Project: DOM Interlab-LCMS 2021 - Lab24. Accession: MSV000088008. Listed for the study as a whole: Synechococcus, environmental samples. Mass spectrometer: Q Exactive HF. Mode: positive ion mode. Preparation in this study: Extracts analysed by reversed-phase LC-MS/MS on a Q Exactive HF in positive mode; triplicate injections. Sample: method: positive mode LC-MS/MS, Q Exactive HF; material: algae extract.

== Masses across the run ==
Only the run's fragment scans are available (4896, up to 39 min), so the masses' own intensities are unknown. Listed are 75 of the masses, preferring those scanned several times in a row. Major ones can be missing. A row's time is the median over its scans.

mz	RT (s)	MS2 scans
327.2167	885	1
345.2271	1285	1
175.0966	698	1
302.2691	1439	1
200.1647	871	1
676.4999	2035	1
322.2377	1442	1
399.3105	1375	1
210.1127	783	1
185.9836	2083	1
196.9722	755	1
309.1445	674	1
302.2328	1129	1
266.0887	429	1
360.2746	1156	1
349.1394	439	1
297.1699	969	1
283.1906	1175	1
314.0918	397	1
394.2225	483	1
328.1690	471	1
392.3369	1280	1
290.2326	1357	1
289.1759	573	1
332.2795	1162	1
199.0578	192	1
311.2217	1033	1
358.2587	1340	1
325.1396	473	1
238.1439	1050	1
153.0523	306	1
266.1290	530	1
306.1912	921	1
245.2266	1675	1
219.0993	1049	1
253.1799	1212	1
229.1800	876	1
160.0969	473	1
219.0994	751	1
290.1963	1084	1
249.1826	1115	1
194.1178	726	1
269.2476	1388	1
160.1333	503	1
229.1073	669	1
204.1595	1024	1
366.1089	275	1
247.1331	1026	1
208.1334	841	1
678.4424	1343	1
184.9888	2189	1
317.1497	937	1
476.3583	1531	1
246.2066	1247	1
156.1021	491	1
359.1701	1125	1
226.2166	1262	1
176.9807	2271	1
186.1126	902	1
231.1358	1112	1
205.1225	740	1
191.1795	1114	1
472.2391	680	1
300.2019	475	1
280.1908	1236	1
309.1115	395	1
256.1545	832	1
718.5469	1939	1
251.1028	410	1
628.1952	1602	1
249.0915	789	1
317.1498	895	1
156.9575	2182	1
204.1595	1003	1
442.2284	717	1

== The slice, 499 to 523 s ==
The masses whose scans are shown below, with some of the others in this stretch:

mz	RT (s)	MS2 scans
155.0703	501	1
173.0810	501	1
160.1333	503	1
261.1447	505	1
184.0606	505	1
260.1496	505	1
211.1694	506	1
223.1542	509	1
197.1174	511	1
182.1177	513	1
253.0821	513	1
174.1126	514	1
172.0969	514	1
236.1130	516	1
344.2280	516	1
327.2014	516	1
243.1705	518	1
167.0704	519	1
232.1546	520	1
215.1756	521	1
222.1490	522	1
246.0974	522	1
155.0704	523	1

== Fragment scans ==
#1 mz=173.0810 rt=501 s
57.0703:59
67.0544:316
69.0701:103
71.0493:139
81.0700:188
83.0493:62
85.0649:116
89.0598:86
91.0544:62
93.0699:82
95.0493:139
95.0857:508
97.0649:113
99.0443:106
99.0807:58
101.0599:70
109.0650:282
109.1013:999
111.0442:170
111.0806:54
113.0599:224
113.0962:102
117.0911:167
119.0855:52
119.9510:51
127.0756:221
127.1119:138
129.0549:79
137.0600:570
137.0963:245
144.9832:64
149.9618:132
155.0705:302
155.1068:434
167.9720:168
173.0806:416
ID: Composition C8H13O4+; not identified further.
Peak formulas, by exact mass: m/z 173.0806 C8H13O4+ precursor; m/z 155.0705 C8H11O3+ (H2O lost); m/z 137.0600 C8H9O2+ (2 H2O lost); m/z 129.0549 C6H9O3+ (C2H4O lost); m/z 127.0756 C7H11O2+ (CH2O2 lost); m/z 117.0911 C6H13O2+ (C2O2 lost); m/z 113.0599 C6H9O2+ (C2H4O2 lost); m/z 111.0806 C7H11O+ (CH2O3 lost); m/z 111.0442 C6H7O2+ (C2H6O2 lost); m/z 109.0650 C7H9O+ (CH2O2 + H2O lost); m/z 101.0599 C5H9O2+ (C3H4O2 lost); m/z 99.0807 C6H11O+ (C2H2O3 lost); m/z 99.0443 C5H7O2+ (C3H6O2 lost); m/z 97.0649 C6H9O+ (C2H4O3 lost); m/z 95.0857 C7H11+ (CH2O4 lost); m/z 95.0493 C6H7O+ (C2H6O3 lost); m/z 93.0699 C7H9+ (CH4O4 lost); m/z 91.0544 C7H7+; m/z 89.0598 C4H9O2+ (C4H4O2 lost); m/z 85.0649 C5H9O+ (C3H4O3 lost); m/z 83.0493 C5H7O+ (C3H6O3 lost); m/z 81.0700 C6H9+ (C2H4O4 lost); m/z 71.0493 C4H7O+; m/z 69.0701 C5H9+; m/z 67.0544 C5H7+; m/z 57.0703 C4H9+

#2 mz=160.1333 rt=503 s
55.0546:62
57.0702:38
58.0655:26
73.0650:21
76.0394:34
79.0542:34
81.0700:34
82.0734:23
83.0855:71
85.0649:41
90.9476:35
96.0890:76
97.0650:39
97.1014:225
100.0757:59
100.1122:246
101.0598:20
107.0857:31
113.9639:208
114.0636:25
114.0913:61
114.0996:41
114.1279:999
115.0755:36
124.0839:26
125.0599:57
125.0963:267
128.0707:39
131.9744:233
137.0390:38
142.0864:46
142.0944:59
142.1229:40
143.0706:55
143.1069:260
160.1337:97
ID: Composition C8H18NO2+; not identified further.
Peak formulas, by exact mass: m/z 160.1337 C8H18NO2+ precursor; m/z 143.1069 C8H15O2+ (NH3 lost); m/z 125.0963 C8H13O+ (H2O + NH3 lost); m/z 114.1279 C7H16N+ (CH2O2 lost); m/z 114.0913 C6H12NO+ (C2H6O lost); m/z 100.1122 C6H14N+ (C2H4O2 lost); m/z 100.0757 C5H10NO+ (C3H8O lost); m/z 97.1014 C7H13+ (CH5NO2 lost); m/z 85.0649 C5H9O+ (C3H9NO lost); m/z 83.0855 C6H11+ (C2H7NO2 lost); m/z 55.0546 C4H7+

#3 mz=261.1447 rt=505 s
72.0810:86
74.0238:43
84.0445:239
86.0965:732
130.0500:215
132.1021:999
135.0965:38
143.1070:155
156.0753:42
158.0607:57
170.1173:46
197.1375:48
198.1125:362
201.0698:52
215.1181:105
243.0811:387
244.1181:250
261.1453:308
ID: Likely formula C11H20N2O5 ([M+H]+, ion C11H21N2O5+).
Peak formulas, by exact mass: m/z 261.1453 C11H21N2O5+ precursor; m/z 244.1181 C11H18NO5+ (NH3 lost); m/z 198.1125 C10H16NO3+ (CH5NO2 lost); m/z 170.1173 C9H16NO2+ (C2H5NO3 lost); m/z 158.0607 C10H8NO+; m/z 143.1070 C8H15O2+; m/z 132.1021 C6H14NO2+; m/z 130.0500 C5H8NO3+; m/z 86.0965 C5H12N+; m/z 84.0445 C4H6NO+; m/z 74.0238 C2H4NO2+; m/z 72.0810 C4H10N+

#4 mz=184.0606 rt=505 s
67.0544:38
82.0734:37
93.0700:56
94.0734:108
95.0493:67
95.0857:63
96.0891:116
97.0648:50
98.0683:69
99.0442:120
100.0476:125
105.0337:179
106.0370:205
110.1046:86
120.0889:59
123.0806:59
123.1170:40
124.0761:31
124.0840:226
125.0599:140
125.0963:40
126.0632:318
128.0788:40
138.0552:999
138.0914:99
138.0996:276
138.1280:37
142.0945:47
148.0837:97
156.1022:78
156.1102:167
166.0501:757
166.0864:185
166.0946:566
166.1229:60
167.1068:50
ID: Likely formula C8H9NO4 ([M+H]+, ion C8H10NO4+).

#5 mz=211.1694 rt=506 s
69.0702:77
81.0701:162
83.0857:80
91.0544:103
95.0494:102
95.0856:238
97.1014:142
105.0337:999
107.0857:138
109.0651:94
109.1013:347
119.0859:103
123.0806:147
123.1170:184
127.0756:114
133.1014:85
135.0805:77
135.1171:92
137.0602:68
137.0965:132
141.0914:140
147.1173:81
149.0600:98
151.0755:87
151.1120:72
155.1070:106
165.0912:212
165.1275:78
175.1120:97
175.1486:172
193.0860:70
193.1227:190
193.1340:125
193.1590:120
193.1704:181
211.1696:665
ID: Composition C13H23O2+; not identified further.
Peak formulas, by exact mass: m/z 211.1696 C13H23O2+ precursor; m/z 193.1590 C13H21O+ (H2O lost); m/z 175.1486 C13H19+ (2 H2O lost); m/z 165.1275 C11H17O+ (C2H6O lost); m/z 155.1070 C9H15O2+ (C4H8 lost); m/z 151.1120 C10H15O+ (C3H8O lost); m/z 147.1173 C11H15+; m/z 141.0914 C8H13O2+ (C5H10 lost); m/z 137.0965 C9H13O+ (C4H10O lost); m/z 135.1171 C10H15+ (C3H8O2 lost); m/z 133.1014 C10H13+; m/z 127.0756 C7H11O2+ (C6H12 lost); m/z 123.1170 C9H15+ (C4H8O2 lost); m/z 123.0806 C8H11O+ (C5H12O lost); m/z 109.1013 C8H13+; m/z 109.0651 C7H9O+; m/z 107.0857 C8H11+; m/z 97.1014 C7H13+; m/z 95.0856 C7H11+; m/z 95.0494 C6H7O+; m/z 91.0544 C7H7+; m/z 83.0857 C6H11+; m/z 81.0701 C6H9+; m/z 69.0702 C5H9+

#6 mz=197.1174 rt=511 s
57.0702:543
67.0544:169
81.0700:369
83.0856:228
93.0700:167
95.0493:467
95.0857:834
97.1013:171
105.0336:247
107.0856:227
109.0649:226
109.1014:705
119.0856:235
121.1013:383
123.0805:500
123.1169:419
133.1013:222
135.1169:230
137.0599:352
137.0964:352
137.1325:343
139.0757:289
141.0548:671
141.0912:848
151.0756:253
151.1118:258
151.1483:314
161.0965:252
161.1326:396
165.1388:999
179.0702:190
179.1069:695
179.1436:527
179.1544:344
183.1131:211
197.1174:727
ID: Likely formula C11H16O3 ([M+H]+, ion C11H17O3+).
Peak formulas, by exact mass: m/z 197.1174 C11H17O3+ precursor; m/z 179.1069 C11H15O2+ (H2O lost); m/z 161.0965 C11H13O+ (2 H2O lost); m/z 151.1118 C10H15O+ (CH2O2 lost); m/z 151.0756 C9H11O2+ (C2H6O lost); m/z 141.0912 C8H13O2+ (C3H4O lost); m/z 141.0548 C7H9O3+ (C4H8 lost); m/z 139.0757 C8H11O2+ (C3H6O lost); m/z 137.0964 C9H13O+ (C2H4O2 lost); m/z 137.0599 C8H9O2+ (C3H8O lost); m/z 135.1169 C10H15+ (CH2O3 lost); m/z 133.1013 C10H13+ (CH2O2 + H2O lost); m/z 123.1169 C9H15+ (C2H2O3 lost); m/z 123.0805 C8H11O+ (C3H6O2 lost); m/z 119.0856 C9H11+ (C2H6O3 lost); m/z 109.1014 C8H13+ (C3H4O3 lost); m/z 109.0649 C7H9O+ (C4H8O2 lost); m/z 107.0856 C8H11+ (C3H6O3 lost); m/z 105.0336 C7H5O+; m/z 97.1013 C7H13+; m/z 95.0857 C7H11+; m/z 95.0493 C6H7O+; m/z 93.0700 C7H9+; m/z 83.0856 C6H11+; m/z 81.0700 C6H9+; m/z 67.0544 C5H7+; m/z 57.0702 C4H9+

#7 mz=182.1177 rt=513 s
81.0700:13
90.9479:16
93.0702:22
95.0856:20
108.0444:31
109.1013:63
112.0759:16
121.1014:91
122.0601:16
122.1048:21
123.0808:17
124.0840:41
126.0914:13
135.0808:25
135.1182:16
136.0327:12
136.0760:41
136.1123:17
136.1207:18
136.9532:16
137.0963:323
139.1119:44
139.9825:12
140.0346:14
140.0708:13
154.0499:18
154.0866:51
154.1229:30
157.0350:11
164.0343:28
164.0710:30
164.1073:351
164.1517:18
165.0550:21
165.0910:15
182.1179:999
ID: Composition C10H16NO2+; not identified further.
Ranked candidates for C10H15NO2 [M+H]+: 1,8,8-trimethyl-3-azabicyclo[3.2.1]octane-2,4-dione, CC12CCC(C(=O)NC1=O)C2(C)C: 0.10; none of these: 0.90
Peak formulas, by exact mass: m/z 182.1179 C10H16NO2+ precursor; m/z 165.0910 C10H13O2+ (NH3 lost); m/z 164.1073 C10H14NO+ (H2O lost); m/z 154.1229 C9H16NO+ (CO lost); m/z 154.0866 C8H12NO2+ (C2H4 lost); m/z 139.1119 C9H15O+ (HNCO lost); m/z 137.0963 C9H13O+ (CH3NO lost); m/z 136.1123 C9H14N+ (CH2O2 lost); m/z 136.0760 C8H10NO+ (C2H6O lost); m/z 135.0808 C9H11O+ (CH5NO lost); m/z 123.0808 C8H11O+ (C2H5NO lost); m/z 122.0601 C7H8NO+ (C3H8O lost); m/z 112.0759 C6H10NO+ (C4H6O lost); m/z 109.1013 C8H13+ (C2H3NO2 lost); m/z 108.0444 C6H6NO+ (C4H10O lost); m/z 95.0856 C7H11+ (C3H5NO2 lost); m/z 93.0702 C7H9+ (C3H7NO2 lost)

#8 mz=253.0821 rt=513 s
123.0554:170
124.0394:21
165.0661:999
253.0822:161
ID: Composition C11H13N2O5+; not identified further.
Peak formulas, by exact mass: m/z 253.0822 C11H13N2O5+ precursor; m/z 165.0661 C8H9N2O2+ (C3H4O3 lost); m/z 123.0554 C6H7N2O+

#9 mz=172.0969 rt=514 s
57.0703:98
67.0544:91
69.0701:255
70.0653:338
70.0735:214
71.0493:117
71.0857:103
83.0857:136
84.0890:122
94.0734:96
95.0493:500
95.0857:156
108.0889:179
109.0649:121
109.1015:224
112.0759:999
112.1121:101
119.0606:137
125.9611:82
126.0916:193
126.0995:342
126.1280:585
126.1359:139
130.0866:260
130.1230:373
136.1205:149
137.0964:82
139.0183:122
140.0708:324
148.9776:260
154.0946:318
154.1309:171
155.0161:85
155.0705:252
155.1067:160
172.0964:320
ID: Likely formula C8H13NO3 ([M+H]+, ion C8H14NO3+).
Peak formulas, by exact mass: m/z 172.0964 C8H14NO3+ precursor; m/z 155.0705 C8H11O3+ (NH3 lost); m/z 140.0708 C7H10NO2+ (CH4O lost); m/z 130.0866 C6H12NO2+ (C2H2O lost); m/z 126.0916 C7H12NO+ (CH2O2 lost); m/z 112.0759 C6H10NO+ (C2H4O2 lost); m/z 109.0649 C7H9O+ (CH5NO2 lost); m/z 95.0857 C7H11+ (CH3NO3 lost); m/z 95.0493 C6H7O+ (C2H7NO2 lost); m/z 83.0857 C6H11+ (C2H3NO3 lost); m/z 71.0857 C5H11+; m/z 71.0493 C4H7O+; m/z 70.0653 C4H8N+; m/z 69.0701 C5H9+; m/z 67.0544 C5H7+; m/z 57.0703 C4H9+

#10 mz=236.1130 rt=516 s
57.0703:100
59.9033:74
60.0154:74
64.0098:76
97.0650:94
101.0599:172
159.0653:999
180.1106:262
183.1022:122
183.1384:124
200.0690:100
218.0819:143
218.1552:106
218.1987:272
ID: Tentatively triacetin, CC(=O)OCC(COC(C)=O)OC(C)=O or a related isomer (C9H14O6, [M+NH4]+).
Ranked candidates for C9H14O6 [M+NH4]+: triacetin, CC(=O)OCC(COC(C)=O)OC(C)=O: 0.27; 1,1-diacetyloxypropan-2-yl acetate, CC(=O)OC(C)C(OC(C)=O)OC(C)=O: 0.19; none of these: 0.54
Peak formulas, by exact mass: m/z 200.0690 C9H12O5+•; m/z 159.0653 C7H11O4+ (C2H7NO2 lost); m/z 101.0599 C5H9O2+; m/z 97.0650 C6H9O+; m/z 57.0703 C4H9+

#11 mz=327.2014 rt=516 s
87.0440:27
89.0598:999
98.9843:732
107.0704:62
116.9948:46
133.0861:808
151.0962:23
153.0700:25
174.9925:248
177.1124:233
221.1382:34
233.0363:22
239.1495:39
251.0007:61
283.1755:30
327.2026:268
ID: C14H30O8, seen as [M+H]+; assigned to heptaethylene glycol, OCCOCCOCCOCCOCCOCCOCCO. Class: Organooxygen compounds.
Ranked candidates for C14H30O8 [M+H]+: heptaethylene glycol, OCCOCCOCCOCCOCCOCCOCCO: 0.94; none of these: 0.06
Peak formulas, by exact mass: m/z 327.2026 C14H31O8+ precursor; m/z 177.1124 C8H17O4+; m/z 133.0861 C6H13O3+; m/z 107.0704 C4H11O3+; m/z 89.0598 C4H9O2+

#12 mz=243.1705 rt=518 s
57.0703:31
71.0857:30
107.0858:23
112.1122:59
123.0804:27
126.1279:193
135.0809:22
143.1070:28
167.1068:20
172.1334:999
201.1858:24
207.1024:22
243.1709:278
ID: Likely formula C12H22N2O3 ([M+H]+, ion C12H23N2O3+).
Peak formulas, by exact mass: m/z 243.1709 C12H23N2O3+ precursor; m/z 172.1334 C9H18NO2+ (C3H5NO lost); m/z 126.1279 C8H16N+; m/z 112.1122 C7H14N+

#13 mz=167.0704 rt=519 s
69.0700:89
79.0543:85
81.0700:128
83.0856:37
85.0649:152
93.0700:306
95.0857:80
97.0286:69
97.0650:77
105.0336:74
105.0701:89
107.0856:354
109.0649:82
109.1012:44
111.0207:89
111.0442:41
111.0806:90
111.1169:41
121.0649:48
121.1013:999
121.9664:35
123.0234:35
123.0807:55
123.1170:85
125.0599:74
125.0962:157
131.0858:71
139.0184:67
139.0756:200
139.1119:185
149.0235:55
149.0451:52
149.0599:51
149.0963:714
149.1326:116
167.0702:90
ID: Likely formula C9H10O3 ([M+H]+, ion C9H11O3+).

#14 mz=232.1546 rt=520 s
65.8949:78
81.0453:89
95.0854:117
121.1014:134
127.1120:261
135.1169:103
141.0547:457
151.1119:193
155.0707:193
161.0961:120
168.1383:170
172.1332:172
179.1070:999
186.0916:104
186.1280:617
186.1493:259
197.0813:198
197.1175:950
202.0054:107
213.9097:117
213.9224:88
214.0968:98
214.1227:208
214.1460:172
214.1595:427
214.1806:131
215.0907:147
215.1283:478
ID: Composition C11H22NO4+; not identified further.
Peak formulas, by exact mass: m/z 215.1283 C11H19O4+ (NH3 lost); m/z 197.1175 C11H17O3+ (H2O + NH3 lost); m/z 186.1493 C10H20NO2+ (CH2O2 lost); m/z 179.1070 C11H15O2+ (2 H2O + NH3 lost); m/z 172.1332 C9H18NO2+ (C2H4O2 lost); m/z 168.1383 C10H18NO+ (CH2O2 + H2O lost); m/z 161.0961 C11H13O+; m/z 155.0707 C8H11O3+; m/z 151.1119 C10H15O+; m/z 135.1169 C10H15+; m/z 127.1120 C8H15O+; m/z 95.0854 C7H11+

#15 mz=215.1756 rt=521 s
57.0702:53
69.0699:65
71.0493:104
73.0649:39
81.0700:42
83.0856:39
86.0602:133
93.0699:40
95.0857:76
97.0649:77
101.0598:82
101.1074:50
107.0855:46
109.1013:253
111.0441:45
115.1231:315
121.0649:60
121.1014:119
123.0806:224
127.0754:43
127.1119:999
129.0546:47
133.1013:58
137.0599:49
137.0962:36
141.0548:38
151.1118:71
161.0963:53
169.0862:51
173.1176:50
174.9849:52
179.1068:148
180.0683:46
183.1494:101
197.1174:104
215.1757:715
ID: Best ion formula, uncertain: C11H23N2O2+. Another ion of the same compound would help confirm this.
Peak formulas, by exact mass: m/z 215.1757 C11H23N2O2+ precursor; m/z 183.1494 C10H19N2O+ (CH4O lost); m/z 151.1118 C10H15O+; m/z 133.1013 C10H13+; m/z 127.1119 C8H15O+ (C3H8N2O lost); m/z 127.0754 C7H11O2+ (C4H12N2 lost); m/z 123.0806 C8H11O+; m/z 115.1231 C6H15N2+; m/z 111.0441 C6H7O2+; m/z 109.1013 C8H13+; m/z 107.0855 C8H11+; m/z 101.1074 C5H13N2+; m/z 101.0598 C5H9O2+; m/z 97.0649 C6H9O+; m/z 95.0857 C7H11+; m/z 86.0602 C4H8NO+; m/z 81.0700 C6H9+; m/z 71.0493 C4H7O+; m/z 69.0699 C5H9+; m/z 57.0702 C4H9+

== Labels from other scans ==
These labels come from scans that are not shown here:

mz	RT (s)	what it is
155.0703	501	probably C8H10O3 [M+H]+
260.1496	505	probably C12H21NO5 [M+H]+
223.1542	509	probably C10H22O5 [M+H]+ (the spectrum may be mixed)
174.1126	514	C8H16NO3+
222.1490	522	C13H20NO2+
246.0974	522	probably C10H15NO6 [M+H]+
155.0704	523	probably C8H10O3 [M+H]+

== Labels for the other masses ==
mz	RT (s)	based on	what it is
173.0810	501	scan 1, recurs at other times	C8H13O4+ (perhaps background, or a peak's tail)
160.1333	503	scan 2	C8H18NO2+
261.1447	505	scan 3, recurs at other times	probably C11H20N2O5 [M+H]+ (perhaps background, or a peak's tail)
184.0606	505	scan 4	probably C8H9NO4 [M+H]+
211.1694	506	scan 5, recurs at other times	C13H23O2+ (perhaps background, or a peak's tail)
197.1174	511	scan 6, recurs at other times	probably C11H16O3 [M+H]+ (perhaps background, or a peak's tail)
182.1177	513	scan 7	C10H16NO2+
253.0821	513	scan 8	C11H13N2O5+
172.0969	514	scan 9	probably C8H13NO3 [M+H]+
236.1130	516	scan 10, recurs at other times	tentatively triacetin or an isomer, C9H14O6 [M+NH4]+ (perhaps background, or a peak's tail)
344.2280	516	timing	probably [M+NH4]+ of the molecule that gives 327.2014 (heptaethylene glycol), usually a lab contaminant
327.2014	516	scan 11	heptaethylene glycol, C14H30O8 [M+H]+, usually a lab contaminant
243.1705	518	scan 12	probably C12H22N2O3 [M+H]+
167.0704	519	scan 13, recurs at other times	probably C9H10O3 [M+H]+ (perhaps background, or a peak's tail)
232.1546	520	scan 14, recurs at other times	C11H22NO4+ (perhaps background, or a peak's tail)
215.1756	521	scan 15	tentatively C11H23N2O2+

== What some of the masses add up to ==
- At 516 s, 2 masses probably come from one molecule, heptaethylene glycol (C14H30O8), usually a lab contaminant: 327.2014 [M+H]+ and 344.2280 [M+NH4]+.